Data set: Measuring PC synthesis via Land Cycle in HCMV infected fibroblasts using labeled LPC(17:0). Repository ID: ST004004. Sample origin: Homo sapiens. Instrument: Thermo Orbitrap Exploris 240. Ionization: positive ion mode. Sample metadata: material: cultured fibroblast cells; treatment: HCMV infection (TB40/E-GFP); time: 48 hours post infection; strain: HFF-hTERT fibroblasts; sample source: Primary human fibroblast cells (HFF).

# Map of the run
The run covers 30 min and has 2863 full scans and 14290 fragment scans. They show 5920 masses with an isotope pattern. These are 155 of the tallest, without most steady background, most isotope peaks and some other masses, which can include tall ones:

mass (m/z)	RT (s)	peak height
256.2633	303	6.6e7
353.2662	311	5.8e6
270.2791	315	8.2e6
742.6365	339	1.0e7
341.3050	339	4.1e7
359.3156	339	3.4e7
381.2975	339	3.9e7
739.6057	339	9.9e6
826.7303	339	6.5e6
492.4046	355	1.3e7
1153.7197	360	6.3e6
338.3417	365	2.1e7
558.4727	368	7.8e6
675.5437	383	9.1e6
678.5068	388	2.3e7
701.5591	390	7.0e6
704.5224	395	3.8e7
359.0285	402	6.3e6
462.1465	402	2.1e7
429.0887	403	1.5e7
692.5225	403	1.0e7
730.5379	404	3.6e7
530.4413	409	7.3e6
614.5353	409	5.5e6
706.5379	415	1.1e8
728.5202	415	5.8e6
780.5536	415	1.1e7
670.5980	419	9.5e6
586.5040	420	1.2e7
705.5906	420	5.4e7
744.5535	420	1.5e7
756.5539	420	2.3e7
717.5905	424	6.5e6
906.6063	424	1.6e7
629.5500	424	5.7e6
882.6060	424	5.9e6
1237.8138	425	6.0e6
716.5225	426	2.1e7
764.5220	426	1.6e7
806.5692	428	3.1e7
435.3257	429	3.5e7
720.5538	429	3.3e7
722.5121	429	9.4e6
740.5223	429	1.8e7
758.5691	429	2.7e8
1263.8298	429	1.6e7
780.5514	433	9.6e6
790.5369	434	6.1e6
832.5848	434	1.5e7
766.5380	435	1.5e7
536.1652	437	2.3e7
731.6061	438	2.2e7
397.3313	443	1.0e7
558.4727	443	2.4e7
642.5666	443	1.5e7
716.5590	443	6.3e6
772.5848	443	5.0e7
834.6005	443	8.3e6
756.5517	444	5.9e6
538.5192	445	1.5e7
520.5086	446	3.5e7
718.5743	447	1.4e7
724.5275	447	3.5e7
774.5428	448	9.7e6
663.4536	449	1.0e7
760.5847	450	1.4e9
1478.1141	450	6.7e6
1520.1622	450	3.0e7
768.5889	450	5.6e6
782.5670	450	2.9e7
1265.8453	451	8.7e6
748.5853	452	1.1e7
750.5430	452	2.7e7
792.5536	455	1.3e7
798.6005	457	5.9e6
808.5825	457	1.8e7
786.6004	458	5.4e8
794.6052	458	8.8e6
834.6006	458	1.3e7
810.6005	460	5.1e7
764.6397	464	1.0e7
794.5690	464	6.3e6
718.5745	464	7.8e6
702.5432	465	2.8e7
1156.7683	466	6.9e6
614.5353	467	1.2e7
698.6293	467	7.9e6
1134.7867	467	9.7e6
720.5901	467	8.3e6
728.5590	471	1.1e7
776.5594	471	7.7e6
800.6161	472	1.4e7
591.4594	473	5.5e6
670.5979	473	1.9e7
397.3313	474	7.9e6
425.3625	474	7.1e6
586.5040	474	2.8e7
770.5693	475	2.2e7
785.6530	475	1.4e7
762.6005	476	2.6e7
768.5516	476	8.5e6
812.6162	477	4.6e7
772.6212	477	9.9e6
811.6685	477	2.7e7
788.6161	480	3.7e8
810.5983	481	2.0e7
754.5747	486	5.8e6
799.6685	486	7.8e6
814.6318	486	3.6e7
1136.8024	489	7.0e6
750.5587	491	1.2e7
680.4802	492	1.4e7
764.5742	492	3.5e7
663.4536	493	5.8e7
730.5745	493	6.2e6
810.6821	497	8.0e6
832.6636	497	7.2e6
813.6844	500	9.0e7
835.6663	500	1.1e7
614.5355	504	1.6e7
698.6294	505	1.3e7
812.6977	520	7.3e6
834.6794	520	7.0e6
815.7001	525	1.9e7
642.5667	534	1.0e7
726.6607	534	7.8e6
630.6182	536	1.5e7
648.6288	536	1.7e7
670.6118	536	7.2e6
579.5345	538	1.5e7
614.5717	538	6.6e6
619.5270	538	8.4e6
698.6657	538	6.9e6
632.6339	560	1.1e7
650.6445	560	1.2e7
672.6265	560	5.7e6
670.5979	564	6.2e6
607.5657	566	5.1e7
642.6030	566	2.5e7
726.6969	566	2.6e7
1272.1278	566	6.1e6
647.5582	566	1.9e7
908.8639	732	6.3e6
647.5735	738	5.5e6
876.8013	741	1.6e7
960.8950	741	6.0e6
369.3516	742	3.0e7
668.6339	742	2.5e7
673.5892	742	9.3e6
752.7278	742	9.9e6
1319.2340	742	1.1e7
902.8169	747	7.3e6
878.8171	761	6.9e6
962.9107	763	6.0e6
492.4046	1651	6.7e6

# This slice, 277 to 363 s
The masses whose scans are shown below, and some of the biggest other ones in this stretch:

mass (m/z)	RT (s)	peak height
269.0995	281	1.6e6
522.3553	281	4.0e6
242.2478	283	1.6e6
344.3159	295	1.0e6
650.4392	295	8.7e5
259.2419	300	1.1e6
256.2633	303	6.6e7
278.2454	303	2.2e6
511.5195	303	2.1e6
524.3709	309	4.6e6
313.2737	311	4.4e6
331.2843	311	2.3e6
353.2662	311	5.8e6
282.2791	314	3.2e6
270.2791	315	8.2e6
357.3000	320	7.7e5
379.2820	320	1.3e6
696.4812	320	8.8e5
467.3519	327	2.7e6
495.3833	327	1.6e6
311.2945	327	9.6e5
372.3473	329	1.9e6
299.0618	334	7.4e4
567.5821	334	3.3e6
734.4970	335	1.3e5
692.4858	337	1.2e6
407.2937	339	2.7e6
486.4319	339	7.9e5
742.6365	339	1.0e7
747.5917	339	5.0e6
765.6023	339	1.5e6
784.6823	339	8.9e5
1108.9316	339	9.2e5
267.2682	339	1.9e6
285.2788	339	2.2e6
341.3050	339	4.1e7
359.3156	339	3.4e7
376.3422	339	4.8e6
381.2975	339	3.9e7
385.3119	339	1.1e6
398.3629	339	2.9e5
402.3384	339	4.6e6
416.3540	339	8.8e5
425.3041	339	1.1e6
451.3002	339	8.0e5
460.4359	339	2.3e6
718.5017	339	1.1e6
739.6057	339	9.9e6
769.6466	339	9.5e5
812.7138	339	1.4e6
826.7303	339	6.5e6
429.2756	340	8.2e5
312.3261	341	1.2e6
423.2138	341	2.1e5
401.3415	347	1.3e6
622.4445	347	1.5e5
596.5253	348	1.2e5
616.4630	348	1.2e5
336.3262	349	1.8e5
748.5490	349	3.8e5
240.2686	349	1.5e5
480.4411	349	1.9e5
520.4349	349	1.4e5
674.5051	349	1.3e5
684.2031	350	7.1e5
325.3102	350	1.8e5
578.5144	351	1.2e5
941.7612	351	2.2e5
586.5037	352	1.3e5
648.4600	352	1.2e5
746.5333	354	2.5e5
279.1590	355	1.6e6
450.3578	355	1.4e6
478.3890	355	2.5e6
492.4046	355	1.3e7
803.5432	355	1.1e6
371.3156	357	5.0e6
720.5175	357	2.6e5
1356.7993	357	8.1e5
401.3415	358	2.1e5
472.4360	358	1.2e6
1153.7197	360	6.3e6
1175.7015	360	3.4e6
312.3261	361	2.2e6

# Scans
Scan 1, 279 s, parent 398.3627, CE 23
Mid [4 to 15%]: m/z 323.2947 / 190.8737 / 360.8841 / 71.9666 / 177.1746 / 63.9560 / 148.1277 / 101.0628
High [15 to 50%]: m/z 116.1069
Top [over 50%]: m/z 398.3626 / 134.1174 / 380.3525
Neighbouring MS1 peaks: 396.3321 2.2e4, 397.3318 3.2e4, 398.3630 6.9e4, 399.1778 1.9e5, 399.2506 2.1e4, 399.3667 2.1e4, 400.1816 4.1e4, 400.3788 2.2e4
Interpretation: Likely formula C24H47NO3 ([M+H]+, ion C24H48NO3+). (p = 0.94). Likely class: Fatty Acyls.
Annotated peaks: 398.3626 = C24H48NO3+ precursor; 380.3525 = C24H46NO2+ (H2O lost); 323.2947 = C21H39O2+ (C3H9NO lost); 134.1174 = C6H16NO2+; 116.1069 = C6H14NO+

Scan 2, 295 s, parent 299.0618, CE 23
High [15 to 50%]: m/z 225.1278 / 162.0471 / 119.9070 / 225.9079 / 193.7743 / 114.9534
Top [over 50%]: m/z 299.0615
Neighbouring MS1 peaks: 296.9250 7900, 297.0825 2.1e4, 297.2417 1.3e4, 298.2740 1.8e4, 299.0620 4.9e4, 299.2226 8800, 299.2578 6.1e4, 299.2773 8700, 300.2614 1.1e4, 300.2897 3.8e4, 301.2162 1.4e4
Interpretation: Likely inorganic or metal-containing ion. (p = 0.65) The spectrum may be mixed.

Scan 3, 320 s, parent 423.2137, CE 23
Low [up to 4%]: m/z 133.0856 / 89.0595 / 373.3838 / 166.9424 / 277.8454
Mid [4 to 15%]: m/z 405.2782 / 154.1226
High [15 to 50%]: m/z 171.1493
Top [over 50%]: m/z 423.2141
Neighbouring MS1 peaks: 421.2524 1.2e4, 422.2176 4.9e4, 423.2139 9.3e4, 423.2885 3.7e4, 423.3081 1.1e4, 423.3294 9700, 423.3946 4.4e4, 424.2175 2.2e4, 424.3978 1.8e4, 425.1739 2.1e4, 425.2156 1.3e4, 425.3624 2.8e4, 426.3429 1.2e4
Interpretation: Best ion formula, uncertain: C19H36O8P+. Possibly formed in the source. The spectrum may be mixed.

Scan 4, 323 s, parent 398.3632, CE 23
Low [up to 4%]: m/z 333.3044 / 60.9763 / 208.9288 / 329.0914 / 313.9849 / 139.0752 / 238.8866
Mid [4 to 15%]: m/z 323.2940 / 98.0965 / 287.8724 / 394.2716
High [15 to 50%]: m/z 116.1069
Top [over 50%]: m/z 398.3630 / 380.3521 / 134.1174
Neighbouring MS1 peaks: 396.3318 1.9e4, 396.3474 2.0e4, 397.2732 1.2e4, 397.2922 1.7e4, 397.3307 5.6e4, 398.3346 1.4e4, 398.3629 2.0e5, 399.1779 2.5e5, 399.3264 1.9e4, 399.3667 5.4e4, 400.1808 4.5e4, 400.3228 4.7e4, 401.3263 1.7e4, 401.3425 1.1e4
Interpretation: Tentatively the lipid FA 18:1 amide of diisopropanolamine (C24H47NO3, [M+H]+). (p = 0.62).
Annotated peaks: 398.3630 = C24H48NO3+ precursor; 380.3521 = C24H46NO2+ (H2O lost); 323.2940 = C21H39O2+ (C3H9NO lost); 139.0752 = C8H11O2+; 134.1174 = C6H16NO2+; 116.1069 = C6H14NO+; 98.0965 = C6H12N+

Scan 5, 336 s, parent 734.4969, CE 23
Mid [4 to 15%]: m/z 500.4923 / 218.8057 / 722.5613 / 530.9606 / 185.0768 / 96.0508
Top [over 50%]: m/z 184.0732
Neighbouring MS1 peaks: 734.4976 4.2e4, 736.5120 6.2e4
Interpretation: Likely formula C38H72NO10P ([M+H]+, ion C38H73NO10P+). (p = 0.82). Likely class: Glycerophospholipids.
Annotated peaks: 184.0732 = C5H15NO4P+

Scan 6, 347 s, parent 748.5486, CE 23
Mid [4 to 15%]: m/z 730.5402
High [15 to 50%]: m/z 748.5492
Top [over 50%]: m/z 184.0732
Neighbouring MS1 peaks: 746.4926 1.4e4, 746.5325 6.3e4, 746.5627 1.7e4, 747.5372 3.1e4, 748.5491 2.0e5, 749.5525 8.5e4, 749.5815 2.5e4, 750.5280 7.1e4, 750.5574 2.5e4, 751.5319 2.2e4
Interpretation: Tentatively the lipid PC 32:1;O (C40H78NO9P, [M+H]+). (p = 0.80).
Annotated peaks: 748.5492 = C40H79NO9P+ precursor; 184.0732 = C5H15NO4P+

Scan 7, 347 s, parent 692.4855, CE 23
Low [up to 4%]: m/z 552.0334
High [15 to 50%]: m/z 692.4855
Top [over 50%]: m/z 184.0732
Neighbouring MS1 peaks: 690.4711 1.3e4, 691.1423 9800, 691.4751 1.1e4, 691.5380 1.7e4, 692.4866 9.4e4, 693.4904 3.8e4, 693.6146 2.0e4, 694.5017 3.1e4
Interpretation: Best ion formula, uncertain: C36H71NO9P+. (p = 0.68).
Annotated peaks: 692.4855 = C36H71NO9P+ precursor; 184.0732 = C5H15NO4P+

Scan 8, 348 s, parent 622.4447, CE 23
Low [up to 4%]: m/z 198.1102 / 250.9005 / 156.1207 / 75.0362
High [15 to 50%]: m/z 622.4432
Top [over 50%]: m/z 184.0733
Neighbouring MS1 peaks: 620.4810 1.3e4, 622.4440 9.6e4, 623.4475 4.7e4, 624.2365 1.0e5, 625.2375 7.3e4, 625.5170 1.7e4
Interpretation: PC 24:0, C32H64NO8P, [M+H]+; phosphatidylcholine by its class-specific fragments. Only the total of carbons and double bonds is known.
Annotated peaks: 622.4432 = C32H65NO8P+ precursor; 184.0733 = C5H15NO4P+

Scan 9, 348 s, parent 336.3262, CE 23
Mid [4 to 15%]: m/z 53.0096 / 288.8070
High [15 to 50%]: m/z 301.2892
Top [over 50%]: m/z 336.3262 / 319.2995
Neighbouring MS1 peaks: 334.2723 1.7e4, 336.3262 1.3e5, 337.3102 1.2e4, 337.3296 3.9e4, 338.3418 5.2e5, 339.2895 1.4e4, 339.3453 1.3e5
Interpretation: Best ion formula, uncertain: C22H42NO+. (p = 0.89).
Annotated peaks: 336.3262 = C22H42NO+ precursor; 319.2995 = C22H39O+ (NH3 lost); 301.2892 = C22H37+ (H2O + NH3 lost)

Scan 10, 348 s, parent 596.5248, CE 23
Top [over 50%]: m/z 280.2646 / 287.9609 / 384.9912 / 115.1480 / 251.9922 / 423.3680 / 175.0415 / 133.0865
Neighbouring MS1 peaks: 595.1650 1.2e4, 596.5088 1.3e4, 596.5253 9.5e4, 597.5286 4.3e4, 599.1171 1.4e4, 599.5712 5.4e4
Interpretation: Best ion formula, uncertain: C36H70NO5+. A better scan would help confirm this.

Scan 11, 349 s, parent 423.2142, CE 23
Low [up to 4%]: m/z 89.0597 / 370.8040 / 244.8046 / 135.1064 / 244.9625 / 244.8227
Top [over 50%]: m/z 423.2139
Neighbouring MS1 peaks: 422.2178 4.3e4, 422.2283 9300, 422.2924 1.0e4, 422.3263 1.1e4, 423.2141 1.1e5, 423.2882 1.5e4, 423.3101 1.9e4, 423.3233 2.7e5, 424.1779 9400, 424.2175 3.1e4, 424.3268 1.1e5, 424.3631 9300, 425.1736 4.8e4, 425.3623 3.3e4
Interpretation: Best ion formula, uncertain: C24H32NaO5+. This ion alone may not settle the call. The spectrum may be mixed.

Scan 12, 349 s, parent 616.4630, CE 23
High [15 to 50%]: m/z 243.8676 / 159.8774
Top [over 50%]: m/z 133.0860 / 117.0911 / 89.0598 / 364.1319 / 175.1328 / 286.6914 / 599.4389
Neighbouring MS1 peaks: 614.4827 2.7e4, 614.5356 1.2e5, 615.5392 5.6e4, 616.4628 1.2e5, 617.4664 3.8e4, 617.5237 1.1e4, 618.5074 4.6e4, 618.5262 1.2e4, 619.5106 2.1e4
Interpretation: Likely formula C30H62O11 ([M+NH4]+, ion C30H66NO11+). (p = 0.74).
Chance of each structure for C30H62O11 [M+NH4]+: CCCCCCCCCCOCCOCCOCCOCCOCCOCCOCCOCCOCCOCCO 0.27; none of these 0.73
Annotated peaks: 175.1328 = C9H19O3+; 133.0860 = C6H13O3+; 117.0911 = C6H13O2+; 89.0598 = C4H9O2+

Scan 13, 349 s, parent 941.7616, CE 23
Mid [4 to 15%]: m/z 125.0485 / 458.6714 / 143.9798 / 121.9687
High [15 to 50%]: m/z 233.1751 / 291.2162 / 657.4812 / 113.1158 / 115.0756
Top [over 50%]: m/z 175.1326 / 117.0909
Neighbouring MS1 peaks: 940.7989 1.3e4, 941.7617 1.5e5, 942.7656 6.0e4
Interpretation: Formula: undetermined. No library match.

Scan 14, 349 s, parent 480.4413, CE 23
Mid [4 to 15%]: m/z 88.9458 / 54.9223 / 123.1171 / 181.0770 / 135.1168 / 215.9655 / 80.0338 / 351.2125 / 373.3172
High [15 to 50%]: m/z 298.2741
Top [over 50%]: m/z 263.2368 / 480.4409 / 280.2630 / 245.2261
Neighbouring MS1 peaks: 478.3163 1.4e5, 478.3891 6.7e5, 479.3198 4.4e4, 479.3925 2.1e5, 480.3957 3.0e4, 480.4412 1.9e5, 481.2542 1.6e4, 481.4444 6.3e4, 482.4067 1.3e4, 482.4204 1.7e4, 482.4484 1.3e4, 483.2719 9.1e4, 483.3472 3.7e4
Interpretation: Composition C30H58NO3+; not identified further. (p = 0.94).
Annotated peaks: 480.4409 = C30H58NO3+ precursor; 298.2741 = C18H36NO2+ (C12H22O lost); 280.2630 = C18H34NO+; 263.2368 = C18H31O+; 245.2261 = C18H29+; 135.1168 = C10H15+; 123.1171 = C9H15+; 80.0338 = CH6NO3+

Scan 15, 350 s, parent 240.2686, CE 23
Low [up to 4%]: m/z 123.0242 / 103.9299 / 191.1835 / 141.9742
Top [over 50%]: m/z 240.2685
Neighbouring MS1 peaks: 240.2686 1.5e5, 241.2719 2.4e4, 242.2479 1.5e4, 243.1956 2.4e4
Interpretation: Composition C16H34N+; not identified further. A better scan would help confirm this.

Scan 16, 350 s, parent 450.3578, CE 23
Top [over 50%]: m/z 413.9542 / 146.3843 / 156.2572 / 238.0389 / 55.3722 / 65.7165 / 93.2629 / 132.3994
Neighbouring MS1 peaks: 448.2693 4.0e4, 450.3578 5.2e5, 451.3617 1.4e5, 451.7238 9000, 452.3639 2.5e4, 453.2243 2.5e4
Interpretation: Best ion formula, uncertain: C27H48NO4+. A better scan would help confirm this. Some main peaks are unassigned, so the spectrum may be mixed.

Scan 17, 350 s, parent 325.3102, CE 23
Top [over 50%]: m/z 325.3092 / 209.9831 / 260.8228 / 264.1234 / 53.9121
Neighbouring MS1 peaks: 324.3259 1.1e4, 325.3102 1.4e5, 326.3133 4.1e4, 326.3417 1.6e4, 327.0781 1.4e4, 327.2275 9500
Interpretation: Best ion formula, uncertain: C21H41O2+. This ion alone may not settle the call.

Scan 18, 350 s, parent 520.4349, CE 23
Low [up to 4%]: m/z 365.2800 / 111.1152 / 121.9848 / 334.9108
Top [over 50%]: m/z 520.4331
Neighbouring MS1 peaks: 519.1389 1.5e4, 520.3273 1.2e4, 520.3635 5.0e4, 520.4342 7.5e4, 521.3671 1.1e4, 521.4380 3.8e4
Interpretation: Best ion formula, uncertain: C32H58NO4+. A better scan would help confirm this.

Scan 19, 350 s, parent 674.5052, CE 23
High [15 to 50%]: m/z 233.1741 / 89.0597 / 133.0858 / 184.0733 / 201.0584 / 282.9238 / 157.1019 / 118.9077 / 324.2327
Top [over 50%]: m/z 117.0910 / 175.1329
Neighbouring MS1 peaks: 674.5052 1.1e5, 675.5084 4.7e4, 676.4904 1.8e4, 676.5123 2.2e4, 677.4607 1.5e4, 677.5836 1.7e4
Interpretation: Tentatively PPG (11), CC(O)COC(C)COC(C)COC(C)COC(C)COC(C)COC(C)COC(C)COC(C)COC(C)COC(C)CO (C33H68O12, [M+NH4]+). (p = 0.67). Likely class: Organooxygen compounds.
Chance of each structure for C33H68O12 [M+NH4]+: PPG (11), CC(O)COC(C)COC(C)COC(C)COC(C)COC(C)COC(C)COC(C)COC(C)COC(C)COC(C)CO 0.67; none of these 0.33
Annotated peaks: 324.2327 = C22H30NO+; 233.1741 = C12H25O4+; 175.1329 = C9H19O3+; 157.1019 = C12H13+; 133.0858 = C6H13O3+; 117.0910 = C6H13O2+; 89.0597 = C4H9O2+

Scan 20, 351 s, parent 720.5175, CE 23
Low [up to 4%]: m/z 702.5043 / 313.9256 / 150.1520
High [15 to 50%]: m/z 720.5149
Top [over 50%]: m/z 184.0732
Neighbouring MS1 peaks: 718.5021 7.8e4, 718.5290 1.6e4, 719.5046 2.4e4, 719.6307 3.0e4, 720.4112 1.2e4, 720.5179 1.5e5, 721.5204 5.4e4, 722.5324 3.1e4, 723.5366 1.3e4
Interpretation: Likely formula C38H74NO9P ([M+H]+, ion C38H75NO9P+). (p = 0.74).
Annotated peaks: 720.5149 = C38H75NO9P+ precursor; 184.0732 = C5H15NO4P+

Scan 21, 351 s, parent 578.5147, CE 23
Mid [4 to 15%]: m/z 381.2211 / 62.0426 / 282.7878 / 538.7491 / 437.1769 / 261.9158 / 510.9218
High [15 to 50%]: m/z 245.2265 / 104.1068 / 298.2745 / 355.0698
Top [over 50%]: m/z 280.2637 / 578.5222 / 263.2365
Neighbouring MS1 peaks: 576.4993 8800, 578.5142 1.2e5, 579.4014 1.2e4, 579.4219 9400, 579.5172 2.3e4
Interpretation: Candidate ion formulas, none certain: C36H68NO4+, score 0.87. Assuming C36H68NO4+: assigned product ions: 298.2745 C18H36NO2+, 280.2637 C18H34NO+, 263.2365 C18H31O+, 245.2265 C18H29+. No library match.

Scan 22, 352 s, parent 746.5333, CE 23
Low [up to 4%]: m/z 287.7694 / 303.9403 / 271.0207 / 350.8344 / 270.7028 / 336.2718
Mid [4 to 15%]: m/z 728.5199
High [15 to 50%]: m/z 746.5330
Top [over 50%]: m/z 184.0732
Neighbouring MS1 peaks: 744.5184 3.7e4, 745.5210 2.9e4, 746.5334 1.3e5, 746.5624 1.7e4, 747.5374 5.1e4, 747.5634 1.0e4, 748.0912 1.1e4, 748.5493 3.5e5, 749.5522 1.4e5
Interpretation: Likely the lipid PC 32:2;O (C40H76NO9P, [M+H]+). (p = 0.82).
Annotated peaks: 746.5330 = C40H77NO9P+ precursor; 184.0732 = C5H15NO4P+

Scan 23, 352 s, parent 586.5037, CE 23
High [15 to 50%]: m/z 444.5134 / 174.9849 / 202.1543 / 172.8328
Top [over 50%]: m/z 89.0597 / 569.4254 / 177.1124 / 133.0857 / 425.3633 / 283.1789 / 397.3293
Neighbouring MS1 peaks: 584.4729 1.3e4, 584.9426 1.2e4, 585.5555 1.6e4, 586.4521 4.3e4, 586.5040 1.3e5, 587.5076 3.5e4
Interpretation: Best ion formula, uncertain: C34H68NO6+.

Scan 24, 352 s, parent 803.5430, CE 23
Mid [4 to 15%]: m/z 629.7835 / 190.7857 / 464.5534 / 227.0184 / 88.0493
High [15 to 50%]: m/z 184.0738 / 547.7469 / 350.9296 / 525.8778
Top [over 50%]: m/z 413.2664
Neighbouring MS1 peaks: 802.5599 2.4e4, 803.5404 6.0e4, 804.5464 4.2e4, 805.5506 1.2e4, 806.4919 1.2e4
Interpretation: Best ion formula, uncertain: C48H76NaO8+. (p = 0.51).
Annotated peaks: 413.2664 = C24H38NaO4+; 227.0184 = C9H7O7+

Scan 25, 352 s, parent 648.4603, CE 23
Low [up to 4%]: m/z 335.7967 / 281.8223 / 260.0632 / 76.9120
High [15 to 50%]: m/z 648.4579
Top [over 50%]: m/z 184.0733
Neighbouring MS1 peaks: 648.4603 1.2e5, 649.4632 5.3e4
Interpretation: phosphatidylcholine; PC 26:1; C34H66NO8P; [M+H]+.
Annotated peaks: 648.4579 = C34H67NO8P+ precursor; 184.0733 = C5H15NO4P+

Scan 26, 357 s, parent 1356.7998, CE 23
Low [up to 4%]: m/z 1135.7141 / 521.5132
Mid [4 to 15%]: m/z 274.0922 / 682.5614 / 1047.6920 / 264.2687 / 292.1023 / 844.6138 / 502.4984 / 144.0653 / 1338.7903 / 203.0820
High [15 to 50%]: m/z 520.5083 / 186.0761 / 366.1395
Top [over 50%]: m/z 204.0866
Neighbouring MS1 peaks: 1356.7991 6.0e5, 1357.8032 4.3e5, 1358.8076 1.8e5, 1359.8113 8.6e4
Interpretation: Likely formula C65H117N3O26 ([M+H]+, ion C65H118N3O26+). (p = 0.99). Likely class: Sphingolipids.
Chance of each structure for C65H117N3O26 [M+H]+: GM2 d18:1/16:0, CCCCCCCCCCCCCC=CC(O)C(COC1OC(CO)C(OC2OC(CO)C(OC3OC(CO)C(O)C(O)C3NC(C)=O)C(OC3(C(=O)O)CC(O)C(NC(C)=O)C(C(O)C(O)CO)O3)C2O)C(O)C1O)NC(=O)CCCCCCCCCCCCCCC 0.47; GM2 d20:1/14:0, CCCCCCCCCCCCCCCC=CC(O)C(COC1OC(CO)C(OC2OC(CO)C(OC3OC(CO)C(O)C(O)C3NC(C)=O)C(OC3(C(=O)O)CC(O)C(NC(C)=O)C(C(O)C(O)CO)O3)C2O)C(O)C1O)NC(=O)CCCCCCCCCCCCC 0.04; CCCCCCCCCCCCCC=CC(O)C(COC1OC(CO)C(OC2OC(CO)C(OC3OC(COC4(C(=O)O)CC(O)C(NC(C)=O)C(C(O)C(O)CO)O4)C(O)C(O)C3NC(C)=O)C(O)C2O)C(O)C1O)NC(=O)CCCCCCCCCCCCCCC 0.04; none of these 0.45
Annotated peaks: 1338.7903 = C65H116N3O25+ (H2O lost); 1047.6920 = C54H99N2O17+; 844.6138 = C46H86NO12+; 502.4984 = C34H64NO+; 366.1395 = C14H24NO10+; 292.1023 = C11H18NO8+; 274.0922 = C11H16NO7+; 264.2687 = C18H34N+; 204.0866 = C8H14NO5+; 203.0820 = C11H11N2O2+; 186.0761 = C8H12NO4+; 144.0653 = C6H10NO3+

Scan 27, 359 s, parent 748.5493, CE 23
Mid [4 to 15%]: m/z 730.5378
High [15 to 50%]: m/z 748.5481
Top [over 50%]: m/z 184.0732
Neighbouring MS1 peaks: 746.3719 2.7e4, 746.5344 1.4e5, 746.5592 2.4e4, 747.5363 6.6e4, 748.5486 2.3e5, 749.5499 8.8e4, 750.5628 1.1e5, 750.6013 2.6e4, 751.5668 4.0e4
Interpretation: Tentatively the lipid PS O-34:1 (C40H78NO9P, [M+H]+). (p = 0.68).
Annotated peaks: 748.5481 = C40H79NO9P+ precursor; 730.5378 = C40H77NO8P+ (H2O lost); 184.0732 = C5H15NO4P+

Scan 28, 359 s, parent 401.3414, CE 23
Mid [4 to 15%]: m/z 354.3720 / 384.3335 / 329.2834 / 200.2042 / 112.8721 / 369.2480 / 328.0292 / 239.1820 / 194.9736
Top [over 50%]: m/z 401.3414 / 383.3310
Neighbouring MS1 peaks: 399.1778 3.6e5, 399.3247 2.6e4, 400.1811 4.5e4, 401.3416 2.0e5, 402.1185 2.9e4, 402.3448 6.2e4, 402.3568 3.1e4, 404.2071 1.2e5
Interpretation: Best ion formula, uncertain: C27H45O2+. (p = 0.84).
Chance of each structure for C27H44O2 [M+H]+: CC(C)CCCC(C)C1CCC2C3=C(CCC21C)C1(C)CCC(O)CC1CC3=O 0.20; cholesta-5,7-dien-3beta,4beta-diol, CC(C)CCCC(C)C1CCC2C3=CC=C4C(O)C(O)CCC4(C)C3CCC21C 0.11; CC(C)CCCC(C)C1CCC2=C3C(=O)CC4CC(O)CCC4(C)C3CCC21C 0.08; CC(C)CCCC(C)C1CCC2C3=C(C(=O)CC21C)C1(C)CCC(O)CC1CC3 0.08; Colestolone, CC(C)CCCC(C)C1CC(=O)C2=C3CCC4CC(O)CCC4(C)C3CCC21C 0.07; none of these 0.46
Annotated peaks: 401.3414 = C27H45O2+ precursor; 383.3310 = C27H43O+ (H2O lost); 329.2834 = C23H37O+ (C4H8O lost)

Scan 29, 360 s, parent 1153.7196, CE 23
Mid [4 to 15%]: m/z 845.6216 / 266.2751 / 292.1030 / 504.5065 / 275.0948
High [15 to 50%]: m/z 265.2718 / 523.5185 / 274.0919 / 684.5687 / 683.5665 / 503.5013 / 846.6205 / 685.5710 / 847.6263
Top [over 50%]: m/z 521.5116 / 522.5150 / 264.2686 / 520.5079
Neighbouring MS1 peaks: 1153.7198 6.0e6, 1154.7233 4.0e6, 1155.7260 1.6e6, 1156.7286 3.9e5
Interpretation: Composition C57H105N2O21+; not identified further. Some main peaks are unassigned, so the spectrum may be mixed.

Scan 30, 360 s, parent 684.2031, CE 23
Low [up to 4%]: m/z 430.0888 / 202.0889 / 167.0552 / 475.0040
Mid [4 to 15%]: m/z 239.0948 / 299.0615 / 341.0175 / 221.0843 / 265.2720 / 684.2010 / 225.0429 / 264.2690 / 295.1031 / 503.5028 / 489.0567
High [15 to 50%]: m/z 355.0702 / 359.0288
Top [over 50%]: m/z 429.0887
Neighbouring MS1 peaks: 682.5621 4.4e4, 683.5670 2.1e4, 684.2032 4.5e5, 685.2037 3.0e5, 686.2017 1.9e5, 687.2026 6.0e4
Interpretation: Likely siloxane background ion. (p = 0.95)

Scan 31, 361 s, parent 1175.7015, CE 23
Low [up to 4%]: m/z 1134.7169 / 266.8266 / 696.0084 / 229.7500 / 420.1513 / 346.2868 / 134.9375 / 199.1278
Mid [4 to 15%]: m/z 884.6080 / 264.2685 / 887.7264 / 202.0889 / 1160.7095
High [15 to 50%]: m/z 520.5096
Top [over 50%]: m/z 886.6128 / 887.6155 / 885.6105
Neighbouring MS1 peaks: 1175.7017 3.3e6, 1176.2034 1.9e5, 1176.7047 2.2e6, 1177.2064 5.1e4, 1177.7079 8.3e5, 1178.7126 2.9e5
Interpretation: Tentatively GM3 d18:1/16:0, CCCCCCCCCCCCCC=CC(O)C(COC1OC(CO)C(OC2OC(CO)C(O)C(OC3(C(=O)O)CC(O)C(NC(C)=O)C(C(O)C(O)CO)O3)C2O)C(O)C1O)NC(=O)CCCCCCCCCCCCCCC or a related isomer (C57H104N2O21, [M+Na]+). This ion alone may not settle the call. (p = 0.53).
Annotated peaks: 887.6155 = C45H88N2NaO13+; 264.2685 = C18H34N+

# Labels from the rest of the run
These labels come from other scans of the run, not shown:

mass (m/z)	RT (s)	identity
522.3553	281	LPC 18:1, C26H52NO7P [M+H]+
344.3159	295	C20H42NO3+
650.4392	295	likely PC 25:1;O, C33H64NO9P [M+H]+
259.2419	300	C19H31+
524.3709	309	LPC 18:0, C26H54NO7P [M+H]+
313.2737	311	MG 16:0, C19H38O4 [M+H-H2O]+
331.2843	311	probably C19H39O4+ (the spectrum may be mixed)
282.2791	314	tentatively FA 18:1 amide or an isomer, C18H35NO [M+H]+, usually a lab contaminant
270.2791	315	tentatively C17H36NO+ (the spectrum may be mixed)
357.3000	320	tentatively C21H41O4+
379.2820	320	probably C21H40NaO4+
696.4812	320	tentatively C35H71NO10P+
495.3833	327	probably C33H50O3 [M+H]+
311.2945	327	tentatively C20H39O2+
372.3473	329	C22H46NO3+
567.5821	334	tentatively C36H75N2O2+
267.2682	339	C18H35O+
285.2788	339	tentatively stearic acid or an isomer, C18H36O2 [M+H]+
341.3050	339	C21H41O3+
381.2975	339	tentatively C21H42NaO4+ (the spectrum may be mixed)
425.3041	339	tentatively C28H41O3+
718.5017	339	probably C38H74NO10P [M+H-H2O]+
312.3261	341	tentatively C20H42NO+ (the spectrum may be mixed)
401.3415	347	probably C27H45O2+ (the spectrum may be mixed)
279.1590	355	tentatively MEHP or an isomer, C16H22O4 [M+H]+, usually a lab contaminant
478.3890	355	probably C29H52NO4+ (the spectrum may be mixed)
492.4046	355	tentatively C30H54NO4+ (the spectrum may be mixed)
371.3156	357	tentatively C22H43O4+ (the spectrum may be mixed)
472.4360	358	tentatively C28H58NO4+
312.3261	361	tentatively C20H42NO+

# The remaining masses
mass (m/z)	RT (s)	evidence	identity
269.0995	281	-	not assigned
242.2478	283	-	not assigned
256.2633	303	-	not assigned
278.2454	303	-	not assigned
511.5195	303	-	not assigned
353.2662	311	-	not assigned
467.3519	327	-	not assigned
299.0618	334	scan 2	probably an inorganic or metal-containing ion
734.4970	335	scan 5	probably C38H72NO10P [M+H]+
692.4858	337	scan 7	tentatively C36H71NO9P+
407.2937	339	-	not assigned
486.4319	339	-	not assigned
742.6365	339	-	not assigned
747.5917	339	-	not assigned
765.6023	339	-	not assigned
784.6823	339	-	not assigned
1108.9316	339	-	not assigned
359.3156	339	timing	probably [M+H]+ of the molecule that gives 381.2975 (tentatively C21H42O4)
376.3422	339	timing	probably [M+NH4]+ of the molecule that gives 381.2975 (tentatively C21H42O4)
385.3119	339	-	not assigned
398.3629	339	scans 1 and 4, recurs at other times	tentatively FA 18:1 amide of diisopropanolamine, C24H47NO3 [M+H]+, usually a lab contaminant (perhaps background, or a peak's tail)
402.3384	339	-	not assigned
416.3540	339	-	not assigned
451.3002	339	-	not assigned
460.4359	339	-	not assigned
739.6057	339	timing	probably [2M+Na]+ of the molecule that gives 381.2975 (tentatively C21H42O4)
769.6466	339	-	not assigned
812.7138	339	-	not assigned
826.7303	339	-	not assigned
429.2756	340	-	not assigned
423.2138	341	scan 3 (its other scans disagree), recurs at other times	tentatively C19H36O8P+ (the spectrum may be mixed) (perhaps background, or a peak's tail)
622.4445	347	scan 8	PC 24:0, C32H64NO8P [M+H]+
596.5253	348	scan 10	tentatively C36H70NO5+
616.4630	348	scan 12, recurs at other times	probably C30H62O11 [M+NH4]+ (perhaps background, or a peak's tail)
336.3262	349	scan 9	tentatively C22H42NO+
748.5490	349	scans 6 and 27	tentatively PC 32:1;O, C40H78NO9P [M+H]+
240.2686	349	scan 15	probably C16H34N+
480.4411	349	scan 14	C30H58NO3+
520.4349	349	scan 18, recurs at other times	tentatively C32H58NO4+ (perhaps background, or a peak's tail)
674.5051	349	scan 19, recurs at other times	tentatively PPG (11), C33H68O12 [M+NH4]+, usually a lab contaminant (perhaps background, or a peak's tail)
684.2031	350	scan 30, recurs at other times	probably a siloxane background ion (perhaps background, or a peak's tail)
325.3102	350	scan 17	tentatively C21H41O2+
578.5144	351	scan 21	not assigned
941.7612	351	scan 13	not assigned
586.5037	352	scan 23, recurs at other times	tentatively C34H68NO6+ (perhaps background, or a peak's tail)
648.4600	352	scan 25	PC 26:1, C34H66NO8P [M+H]+
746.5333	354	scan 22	likely PC 32:2;O, C40H76NO9P [M+H]+
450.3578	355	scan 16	tentatively C27H48NO4+ (the spectrum may be mixed)
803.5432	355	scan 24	tentatively C48H76NaO8+
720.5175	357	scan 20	probably C38H74NO9P [M+H]+
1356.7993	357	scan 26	probably C65H117N3O26 [M+H]+
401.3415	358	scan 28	tentatively C27H45O2+
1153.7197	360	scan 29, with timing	probably [M+H]+ of the molecule that gives 1175.7015 (tentatively GM3 d18:1/16:0 or an isomer)
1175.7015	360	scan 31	tentatively GM3 d18:1/16:0 or an isomer, C57H104N2O21 [M+Na]+

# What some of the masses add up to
- At 339 s, 4 masses probably come from one molecule, C21H42O4: 381.2975 [M+Na]+, 359.3156 [M+H]+, 376.3422 [M+NH4]+ and 739.6057 [2M+Na]+.
- At 360 s, 2 masses probably come from one molecule, tentatively GM3 d18:1/16:0 or an isomer (C57H104N2O21): 1175.7015 [M+Na]+ and 1153.7197 [M+H]+.